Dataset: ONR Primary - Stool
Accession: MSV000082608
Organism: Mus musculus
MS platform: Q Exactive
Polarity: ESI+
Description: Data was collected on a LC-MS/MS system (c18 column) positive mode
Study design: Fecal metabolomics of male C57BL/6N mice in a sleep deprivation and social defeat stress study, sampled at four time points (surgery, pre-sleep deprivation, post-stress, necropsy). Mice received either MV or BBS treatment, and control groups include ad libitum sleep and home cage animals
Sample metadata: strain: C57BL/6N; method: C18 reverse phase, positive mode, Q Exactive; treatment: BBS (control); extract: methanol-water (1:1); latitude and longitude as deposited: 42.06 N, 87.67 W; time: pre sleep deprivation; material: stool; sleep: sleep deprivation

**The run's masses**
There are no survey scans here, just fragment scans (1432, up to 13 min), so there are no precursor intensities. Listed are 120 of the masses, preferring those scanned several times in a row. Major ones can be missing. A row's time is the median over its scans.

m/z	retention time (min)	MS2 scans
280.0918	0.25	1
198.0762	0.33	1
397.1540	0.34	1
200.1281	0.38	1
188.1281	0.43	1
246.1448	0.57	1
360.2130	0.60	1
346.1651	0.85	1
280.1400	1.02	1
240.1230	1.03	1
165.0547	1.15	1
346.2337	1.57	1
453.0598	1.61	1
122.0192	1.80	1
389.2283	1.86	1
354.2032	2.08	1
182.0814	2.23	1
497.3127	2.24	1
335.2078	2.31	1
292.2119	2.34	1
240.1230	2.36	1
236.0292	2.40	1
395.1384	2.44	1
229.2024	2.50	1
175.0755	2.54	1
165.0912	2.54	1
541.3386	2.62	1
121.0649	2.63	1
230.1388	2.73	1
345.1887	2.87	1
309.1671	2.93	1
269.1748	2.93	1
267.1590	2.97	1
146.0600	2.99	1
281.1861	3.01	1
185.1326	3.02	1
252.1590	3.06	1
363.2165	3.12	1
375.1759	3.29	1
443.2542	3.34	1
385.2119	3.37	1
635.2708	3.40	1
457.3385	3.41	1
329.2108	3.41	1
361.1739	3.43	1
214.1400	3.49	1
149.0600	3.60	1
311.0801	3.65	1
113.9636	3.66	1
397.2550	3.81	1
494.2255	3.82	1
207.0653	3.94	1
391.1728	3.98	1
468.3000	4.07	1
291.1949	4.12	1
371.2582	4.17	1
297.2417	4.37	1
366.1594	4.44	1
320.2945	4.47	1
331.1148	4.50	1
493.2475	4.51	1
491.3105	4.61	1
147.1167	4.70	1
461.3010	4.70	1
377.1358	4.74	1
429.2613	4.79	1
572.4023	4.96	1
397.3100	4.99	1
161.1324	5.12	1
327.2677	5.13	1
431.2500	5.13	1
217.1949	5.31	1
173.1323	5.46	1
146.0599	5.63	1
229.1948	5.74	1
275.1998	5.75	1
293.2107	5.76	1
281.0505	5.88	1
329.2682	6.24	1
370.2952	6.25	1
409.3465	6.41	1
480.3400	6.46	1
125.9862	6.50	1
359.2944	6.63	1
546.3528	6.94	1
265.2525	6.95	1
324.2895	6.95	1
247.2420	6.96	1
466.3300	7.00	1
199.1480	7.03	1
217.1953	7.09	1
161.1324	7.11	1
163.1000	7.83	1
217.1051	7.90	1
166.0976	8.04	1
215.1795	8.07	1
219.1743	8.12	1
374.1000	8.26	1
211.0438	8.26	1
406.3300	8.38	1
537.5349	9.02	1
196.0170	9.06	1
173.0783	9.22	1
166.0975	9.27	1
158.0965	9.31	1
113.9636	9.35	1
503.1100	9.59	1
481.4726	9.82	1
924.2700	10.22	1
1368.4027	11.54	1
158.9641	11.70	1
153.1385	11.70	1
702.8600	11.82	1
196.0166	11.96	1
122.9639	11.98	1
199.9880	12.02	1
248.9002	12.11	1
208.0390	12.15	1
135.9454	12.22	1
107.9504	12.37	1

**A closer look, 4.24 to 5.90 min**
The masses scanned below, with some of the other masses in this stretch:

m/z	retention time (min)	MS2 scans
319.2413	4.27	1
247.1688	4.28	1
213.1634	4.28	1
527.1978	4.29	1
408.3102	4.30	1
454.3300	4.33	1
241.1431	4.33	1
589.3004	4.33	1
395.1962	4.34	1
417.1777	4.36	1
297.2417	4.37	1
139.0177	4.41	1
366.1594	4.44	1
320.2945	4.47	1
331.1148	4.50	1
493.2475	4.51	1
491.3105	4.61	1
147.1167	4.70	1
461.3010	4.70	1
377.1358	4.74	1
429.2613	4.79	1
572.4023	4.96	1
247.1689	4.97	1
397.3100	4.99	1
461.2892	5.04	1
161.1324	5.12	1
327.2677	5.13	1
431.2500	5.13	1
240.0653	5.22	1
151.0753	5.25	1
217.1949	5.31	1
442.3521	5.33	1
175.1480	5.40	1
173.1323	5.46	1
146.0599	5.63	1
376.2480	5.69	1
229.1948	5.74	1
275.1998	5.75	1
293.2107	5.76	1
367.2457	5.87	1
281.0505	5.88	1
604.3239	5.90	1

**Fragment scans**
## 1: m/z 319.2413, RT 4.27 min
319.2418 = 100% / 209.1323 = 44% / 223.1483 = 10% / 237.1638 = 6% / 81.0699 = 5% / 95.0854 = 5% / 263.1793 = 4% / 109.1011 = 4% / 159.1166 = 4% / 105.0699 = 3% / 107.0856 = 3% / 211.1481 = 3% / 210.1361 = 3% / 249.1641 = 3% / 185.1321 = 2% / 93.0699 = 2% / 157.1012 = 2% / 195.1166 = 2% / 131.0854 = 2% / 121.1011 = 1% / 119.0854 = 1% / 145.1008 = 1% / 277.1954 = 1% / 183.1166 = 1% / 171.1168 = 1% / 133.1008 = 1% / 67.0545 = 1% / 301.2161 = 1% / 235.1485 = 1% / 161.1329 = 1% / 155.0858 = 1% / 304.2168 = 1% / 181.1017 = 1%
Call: Best ion formula, uncertain: C24H31+. A better scan would help confirm this. (p = 0.57).
Assigned peaks: m/z 319.2418 C24H31+ (precursor) | m/z 263.1793 C20H23+ (loss of C4H8) | m/z 249.1641 C19H21+ (loss of C5H10) | m/z 237.1638 C18H21+ (loss of C6H10) | m/z 223.1483 C17H19+ (loss of C7H12) | m/z 211.1481 C16H19+ | m/z 209.1323 C16H17+ | m/z 195.1166 C15H15+ | m/z 185.1321 C14H17+ | m/z 159.1166 C12H15+ | m/z 157.1012 C12H13+ | m/z 131.0854 C10H11+ | m/z 109.1011 C8H13+ | m/z 107.0856 C8H11+ | m/z 105.0699 C8H9+ | m/z 95.0854 C7H11+ | m/z 93.0699 C7H9+ | m/z 81.0699 C6H9+

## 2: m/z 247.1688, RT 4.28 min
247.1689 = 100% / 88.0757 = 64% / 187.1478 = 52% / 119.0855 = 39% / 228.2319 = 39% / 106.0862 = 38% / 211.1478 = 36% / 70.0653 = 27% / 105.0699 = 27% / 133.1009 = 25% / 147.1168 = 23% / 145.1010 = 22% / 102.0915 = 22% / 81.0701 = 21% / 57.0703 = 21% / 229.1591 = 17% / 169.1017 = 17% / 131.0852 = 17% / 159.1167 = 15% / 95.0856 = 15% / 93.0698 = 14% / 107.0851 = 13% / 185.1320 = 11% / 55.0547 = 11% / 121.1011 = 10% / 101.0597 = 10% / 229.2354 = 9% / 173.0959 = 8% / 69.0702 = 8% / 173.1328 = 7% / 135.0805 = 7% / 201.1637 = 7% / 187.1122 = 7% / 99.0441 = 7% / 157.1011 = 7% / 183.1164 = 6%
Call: Losses from the precursor: H2O to 229.1591, 2 H2O to 211.1478, CH2O2 to 201.1637, C2H4O2 to 187.1478. Small ions: 173.1328 C13H17+, 159.1167 C12H15+, 157.1011 C12H13+, 147.1168 C11H15+, 145.1010 C11H13+, 135.0805 C9H11O+, 133.1009 C10H13+, 131.0852 C10H11+, 121.1011 C9H13+, 119.0855 C9H11+, 107.0851 C8H11+, 105.0699 C8H9+, 101.0597 C5H9O2+, 99.0441 C5H7O2+, 95.0856 C7H11+, 93.0698 C7H9+, 81.0701 C6H9+, 70.0653 C4H8N+, 69.0702 C5H9+, 57.0703 C4H9+, 55.0547 C4H7+. Possible markers: 70.0653 (proline immonium). No formula scored well. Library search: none.

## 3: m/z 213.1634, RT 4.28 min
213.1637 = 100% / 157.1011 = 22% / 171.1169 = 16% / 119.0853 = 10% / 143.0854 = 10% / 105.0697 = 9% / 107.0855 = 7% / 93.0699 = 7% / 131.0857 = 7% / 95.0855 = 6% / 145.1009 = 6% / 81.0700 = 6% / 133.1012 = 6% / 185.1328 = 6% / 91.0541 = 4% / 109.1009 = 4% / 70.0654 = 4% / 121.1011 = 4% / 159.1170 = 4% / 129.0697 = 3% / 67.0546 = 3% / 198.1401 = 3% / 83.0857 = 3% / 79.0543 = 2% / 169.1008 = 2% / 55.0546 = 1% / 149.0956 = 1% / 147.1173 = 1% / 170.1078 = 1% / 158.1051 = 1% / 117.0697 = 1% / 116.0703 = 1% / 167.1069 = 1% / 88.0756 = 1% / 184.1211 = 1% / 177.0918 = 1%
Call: Losses from the precursor: C2H4 to 185.1328, C3H6 to 171.1169, C4H8 to 157.1011, C5H8 to 145.1009. Small ions: 171.1169 C13H15+, 169.1008 C13H13+, 159.1170 C12H15+, 157.1011 C12H13+, 147.1173 C11H15+, 145.1009 C11H13+, 143.0854 C11H11+, 133.1012 C10H13+, 131.0857 C10H11+, 129.0697 C10H9+, 121.1011 C9H13+, 119.0853 C9H11+, 109.1009 C8H13+, 107.0855 C8H11+, 105.0697 C8H9+, 95.0855 C7H11+, 93.0699 C7H9+, 91.0541 C7H7+, 83.0857 C6H11+, 81.0700 C6H9+, 79.0543 C6H7+, 67.0546 C5H7+, 55.0546 C4H7+. Possible markers: 91.0541 (benzyl or tropylium). No formula scored well. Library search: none.

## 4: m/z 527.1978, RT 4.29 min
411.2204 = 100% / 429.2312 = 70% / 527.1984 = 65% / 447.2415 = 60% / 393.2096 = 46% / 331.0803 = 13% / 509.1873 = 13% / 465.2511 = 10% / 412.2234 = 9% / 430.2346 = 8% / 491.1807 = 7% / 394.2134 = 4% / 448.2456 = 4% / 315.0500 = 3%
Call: Losses from the precursor: H2O to 509.1873, SO3 to 447.2415. No formula scored well. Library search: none.

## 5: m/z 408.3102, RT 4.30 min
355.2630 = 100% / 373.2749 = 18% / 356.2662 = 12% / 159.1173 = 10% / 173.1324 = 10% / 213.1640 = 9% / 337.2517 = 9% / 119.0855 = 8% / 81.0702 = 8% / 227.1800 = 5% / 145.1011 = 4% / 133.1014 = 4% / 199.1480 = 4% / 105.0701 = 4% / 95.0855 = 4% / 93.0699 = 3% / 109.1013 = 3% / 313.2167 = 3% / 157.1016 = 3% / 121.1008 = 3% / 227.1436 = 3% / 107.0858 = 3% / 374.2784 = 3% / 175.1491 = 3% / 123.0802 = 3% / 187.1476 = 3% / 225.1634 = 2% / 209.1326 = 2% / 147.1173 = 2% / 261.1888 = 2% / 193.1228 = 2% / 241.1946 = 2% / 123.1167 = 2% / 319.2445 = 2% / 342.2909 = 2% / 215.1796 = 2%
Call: Tentatively 7alpha-hydroxy-3-oxo-5beta-cholan-24-oate, CC(CCC(=O)O)C1CCC2C3C(O)CC4CC(=O)CCC4(C)C3CCC12C or a related isomer (C24H38O4, [M+NH4]+). (p = 0.68). Class: Steroids and steroid derivatives.
Assigned peaks: m/z 373.2749 C24H37O3+ (loss of H2O + NH3) | m/z 355.2630 C24H35O2+ (loss of 2 H2O + NH3) | m/z 337.2517 C24H33O+ | m/z 213.1640 C16H21+ | m/z 199.1480 C15H19+ | m/z 173.1324 C13H17+ | m/z 159.1173 C12H15+ | m/z 145.1011 C11H13+ | m/z 133.1014 C10H13+ | m/z 119.0855 C9H11+ | m/z 81.0702 C6H9+

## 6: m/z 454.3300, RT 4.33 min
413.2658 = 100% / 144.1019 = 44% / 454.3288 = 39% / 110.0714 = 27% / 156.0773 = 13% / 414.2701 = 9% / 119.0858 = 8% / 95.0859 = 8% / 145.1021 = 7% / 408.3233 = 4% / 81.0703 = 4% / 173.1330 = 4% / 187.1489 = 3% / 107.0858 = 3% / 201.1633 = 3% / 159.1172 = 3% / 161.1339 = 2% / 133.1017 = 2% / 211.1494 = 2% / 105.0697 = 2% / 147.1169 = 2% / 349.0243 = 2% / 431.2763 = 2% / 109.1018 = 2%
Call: Small ions: 144.1019 C7H14NO2+, 119.0858 C9H11+, 110.0714 C5H8N3+, 95.0859 C7H11+. Possible markers: 110.0714 (histidine immonium). No formula scored well. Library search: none.

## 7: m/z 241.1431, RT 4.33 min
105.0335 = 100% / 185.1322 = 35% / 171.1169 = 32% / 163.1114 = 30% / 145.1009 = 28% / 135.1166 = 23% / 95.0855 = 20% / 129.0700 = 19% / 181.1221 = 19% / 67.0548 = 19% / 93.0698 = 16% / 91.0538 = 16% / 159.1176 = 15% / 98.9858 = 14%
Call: Best ion formula, uncertain: C13H21O4+. (p = 0.75).
Assigned peaks: m/z 181.1221 C11H17O2+ (loss of C2H4O2) | m/z 163.1114 C11H15O+ (loss of C2H6O3) | m/z 159.1176 C12H15+ | m/z 145.1009 C11H13+ | m/z 135.1166 C10H15+ | m/z 129.0700 C10H9+ | m/z 105.0335 C7H5O+ | m/z 95.0855 C7H11+ | m/z 93.0698 C7H9+ | m/z 91.0538 C7H7+ | m/z 67.0548 C5H7+

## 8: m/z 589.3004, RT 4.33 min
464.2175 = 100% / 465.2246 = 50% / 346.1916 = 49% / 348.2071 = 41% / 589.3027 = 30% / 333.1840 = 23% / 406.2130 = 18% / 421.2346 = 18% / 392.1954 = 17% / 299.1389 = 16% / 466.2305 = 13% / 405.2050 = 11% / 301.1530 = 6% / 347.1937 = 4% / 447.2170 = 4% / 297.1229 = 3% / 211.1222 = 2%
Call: Ion C33H41N4O6+, likely [M+H]+ of C33H40N4O6; structure open. (p = 0.84). Class: Tetrapyrroles and derivatives.
Assigned peaks: m/z 589.3027 C33H41N4O6+ (precursor) | m/z 465.2246 C26H31N3O5+• | m/z 464.2175 C26H30N3O5+ | m/z 421.2346 C22H33N2O6+ | m/z 406.2130 C24H28N3O3+ | m/z 405.2050 C26H29O4+ | m/z 392.1954 C23H26N3O3+ | m/z 348.2071 C22H26N3O+ | m/z 346.1916 C22H24N3O+ | m/z 333.1840 C23H25O2+ | m/z 299.1389 C17H19N2O3+
Structure candidates for C33H40N4O6 [M+H]+, most likely first: 10% CC=C1C(=CC2=NC(=Cc3[nH]c(CC4NC(=O)C(CC)=C4C)c(C)c3CCC(=O)O)C(CCC(=O)O)=C2C)NC(=O)C1C (in silico) | 90% none of these

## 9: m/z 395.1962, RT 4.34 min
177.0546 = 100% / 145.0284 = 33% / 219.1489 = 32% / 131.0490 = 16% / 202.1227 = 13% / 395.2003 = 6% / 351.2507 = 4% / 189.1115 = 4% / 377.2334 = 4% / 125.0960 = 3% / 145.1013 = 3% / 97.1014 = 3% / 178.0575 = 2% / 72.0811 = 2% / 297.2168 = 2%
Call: Ion C23H27N2O4+, likely [M+H]+ of C23H26N2O4; structure open. (p = 0.98). Class: Cinnamic acids and derivatives.
Assigned peaks: m/z 395.2003 C23H27N2O4+ (precursor) | m/z 219.1489 C13H19N2O+ | m/z 202.1227 C13H16NO+ | m/z 177.0546 C10H9O3+ | m/z 145.0284 C9H5O2+ | m/z 131.0490 C9H7O+
Structure candidates for C23H26N2O4 [M+H]+, most likely first: 9% COc1cc(C=CC(=O)N(CCCCN)C(=O)C=Cc2ccccc2)ccc1O (in silico) | 5% COc1cc(C=CC(O)=NCCCCNC(=O)C=Cc2ccccc2)ccc1O (in silico) | 86% none of these

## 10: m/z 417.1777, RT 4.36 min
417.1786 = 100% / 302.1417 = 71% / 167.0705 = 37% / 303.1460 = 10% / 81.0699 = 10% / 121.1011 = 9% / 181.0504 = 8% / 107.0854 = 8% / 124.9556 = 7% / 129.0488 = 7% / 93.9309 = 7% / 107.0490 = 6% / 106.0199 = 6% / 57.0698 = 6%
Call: Elutes with scan 9, and the two masses fit one molecule, C23H26N2O4, as [M+H]+ there and [M+Na]+ here. So this ion is probably C23H26N2NaO4+.
Assigned peaks: m/z 417.1786 C23H26N2NaO4+ (precursor) | m/z 302.1417 C20H18N2O+• | m/z 181.0504 C9H9O4+ | m/z 167.0705 C9H11O3+ | m/z 121.1011 C9H13+ | m/z 107.0854 C8H11+ | m/z 107.0490 C7H7O+ | m/z 81.0699 C6H9+ | m/z 57.0698 C4H9+

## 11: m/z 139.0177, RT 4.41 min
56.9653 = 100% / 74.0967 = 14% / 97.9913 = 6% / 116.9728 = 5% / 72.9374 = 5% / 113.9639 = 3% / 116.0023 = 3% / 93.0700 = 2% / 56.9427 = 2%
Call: Reads as inorganic or metal-containing ion. (p = 0.80)

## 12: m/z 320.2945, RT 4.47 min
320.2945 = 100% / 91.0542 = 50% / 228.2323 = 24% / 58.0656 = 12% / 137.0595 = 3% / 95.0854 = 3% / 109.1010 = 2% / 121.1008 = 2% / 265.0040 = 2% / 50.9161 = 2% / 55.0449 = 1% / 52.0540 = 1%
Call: Ion C21H38NO+, likely [M]+ of C21H38NO; structure open. (p = 0.93). Class: Benzene and substituted derivatives.
Assigned peaks: m/z 320.2945 C21H38NO+ (precursor) | m/z 228.2323 C14H30NO+ (loss of C7H8) | m/z 95.0854 C7H11+ | m/z 91.0542 C7H7+ | m/z 58.0656 C3H8N+
Structure candidates for C21H38NO [M]+, most likely first: 48% benzyl-(12-hydroxydodecyl)-dimethylazanium, C[N+](C)(CCCCCCCCCCCCO)Cc1ccccc1 | 12% benzyl-(2-hydroxydodecyl)-dimethylazanium, CCCCCCCCCCC(O)C[N+](C)(C)Cc1ccccc1 | 10% benzyl-(11-hydroxydodecyl)-dimethylazanium, CC(O)CCCCCCCCCC[N+](C)(C)Cc1ccccc1 | 30% none of these

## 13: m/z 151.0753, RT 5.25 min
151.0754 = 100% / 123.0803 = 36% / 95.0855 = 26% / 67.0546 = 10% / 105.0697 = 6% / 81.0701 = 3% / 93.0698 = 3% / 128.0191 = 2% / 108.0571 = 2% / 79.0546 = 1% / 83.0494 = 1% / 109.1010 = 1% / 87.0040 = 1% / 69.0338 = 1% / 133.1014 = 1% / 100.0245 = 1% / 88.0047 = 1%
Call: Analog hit: 4-Methylcatechol | Cc1ccc(O)c(O)c1 | [M+H]+ | delta +26.0157 | +C2H2. Ion C9H11O2+, neutral C9H10O2. Reads as C2H2 more (two carbons and a double bond). Treat the relationship as a lead only.
Assigned peaks: m/z 151.0754 C9H11O2+ (precursor) | m/z 123.0803 C8H11O+ (loss of CO) | m/z 105.0697 C8H9+ (loss of CH2O2) | m/z 95.0855 C7H11+ (loss of C2O2) | m/z 93.0698 C7H9+ (loss of C2H2O2) | m/z 83.0494 C5H7O+ (loss of C4H4O) | m/z 81.0701 C6H9+ (loss of C3H2O2) | m/z 79.0546 C6H7+ (loss of C3H4O2) | m/z 69.0338 C4H5O+ (loss of C5H6O) | m/z 67.0546 C5H7+ (loss of C4H4O2)

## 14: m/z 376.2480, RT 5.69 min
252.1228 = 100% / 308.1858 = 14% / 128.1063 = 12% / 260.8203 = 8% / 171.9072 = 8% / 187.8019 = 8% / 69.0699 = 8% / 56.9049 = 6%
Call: The ion is C22H34NO4+. (p = 0.97).
Assigned peaks: m/z 308.1858 C17H26NO4+ (loss of C5H8) | m/z 252.1228 C13H18NO4+ | m/z 128.1063 C7H14NO+ | m/z 69.0699 C5H9+

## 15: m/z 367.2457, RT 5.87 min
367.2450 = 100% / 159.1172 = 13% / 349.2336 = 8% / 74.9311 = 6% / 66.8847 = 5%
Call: bempedoic acid, CC(C)(CCCCCC(O)CCCCCC(C)(C)C(=O)O)C(=O)O or a close isomer (C19H36O5, [M+Na]+). (p = 0.93). Class: Fatty Acyls.
Assigned peaks: m/z 367.2450 C19H36NaO5+ (precursor) | m/z 349.2336 C19H34NaO4+ (loss of H2O) | m/z 159.1172 C12H15+

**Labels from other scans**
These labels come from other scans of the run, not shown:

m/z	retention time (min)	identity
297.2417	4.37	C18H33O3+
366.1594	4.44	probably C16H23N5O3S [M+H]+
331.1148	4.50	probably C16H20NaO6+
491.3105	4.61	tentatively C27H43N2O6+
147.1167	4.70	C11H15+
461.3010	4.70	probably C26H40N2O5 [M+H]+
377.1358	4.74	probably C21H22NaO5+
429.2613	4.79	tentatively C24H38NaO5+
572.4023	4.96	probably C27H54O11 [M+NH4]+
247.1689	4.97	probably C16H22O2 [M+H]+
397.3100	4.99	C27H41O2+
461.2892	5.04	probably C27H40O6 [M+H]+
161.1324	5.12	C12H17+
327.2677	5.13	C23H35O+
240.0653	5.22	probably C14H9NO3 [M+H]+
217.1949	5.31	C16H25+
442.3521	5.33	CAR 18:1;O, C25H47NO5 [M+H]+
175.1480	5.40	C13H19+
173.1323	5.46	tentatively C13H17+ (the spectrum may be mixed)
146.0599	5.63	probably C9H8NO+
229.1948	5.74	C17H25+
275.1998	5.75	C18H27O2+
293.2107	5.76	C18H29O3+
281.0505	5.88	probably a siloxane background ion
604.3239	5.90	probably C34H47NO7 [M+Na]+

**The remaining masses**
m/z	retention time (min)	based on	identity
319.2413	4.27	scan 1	tentatively C24H31+
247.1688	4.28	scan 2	unknown
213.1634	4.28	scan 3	unknown
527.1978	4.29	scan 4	unknown
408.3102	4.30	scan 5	tentatively 7alpha-hydroxy-3-oxo-5beta-cholan-24-oate or an isomer, C24H38O4 [M+NH4]+
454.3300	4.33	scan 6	unknown
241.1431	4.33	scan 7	tentatively C13H21O4+
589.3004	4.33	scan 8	probably C33H40N4O6 [M+H]+
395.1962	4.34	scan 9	probably C23H26N2O4 [M+H]+
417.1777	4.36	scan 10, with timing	probably [M+Na]+ of the molecule that gives 395.1962 (C23H26N2O4)
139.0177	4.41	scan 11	probably an inorganic or metal-containing ion
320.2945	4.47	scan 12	probably C21H38NO [M]+
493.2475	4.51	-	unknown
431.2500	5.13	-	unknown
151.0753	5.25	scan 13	probably C9H10O2 [M+H]+
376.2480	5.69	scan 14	C22H34NO4+
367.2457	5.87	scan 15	bempedoic acid or an isomer, C19H36O5 [M+Na]+

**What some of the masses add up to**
- At 4.34 min, 2 masses probably come from one molecule, C23H26N2O4: 395.1962 [M+H]+ and 417.1777 [M+Na]+.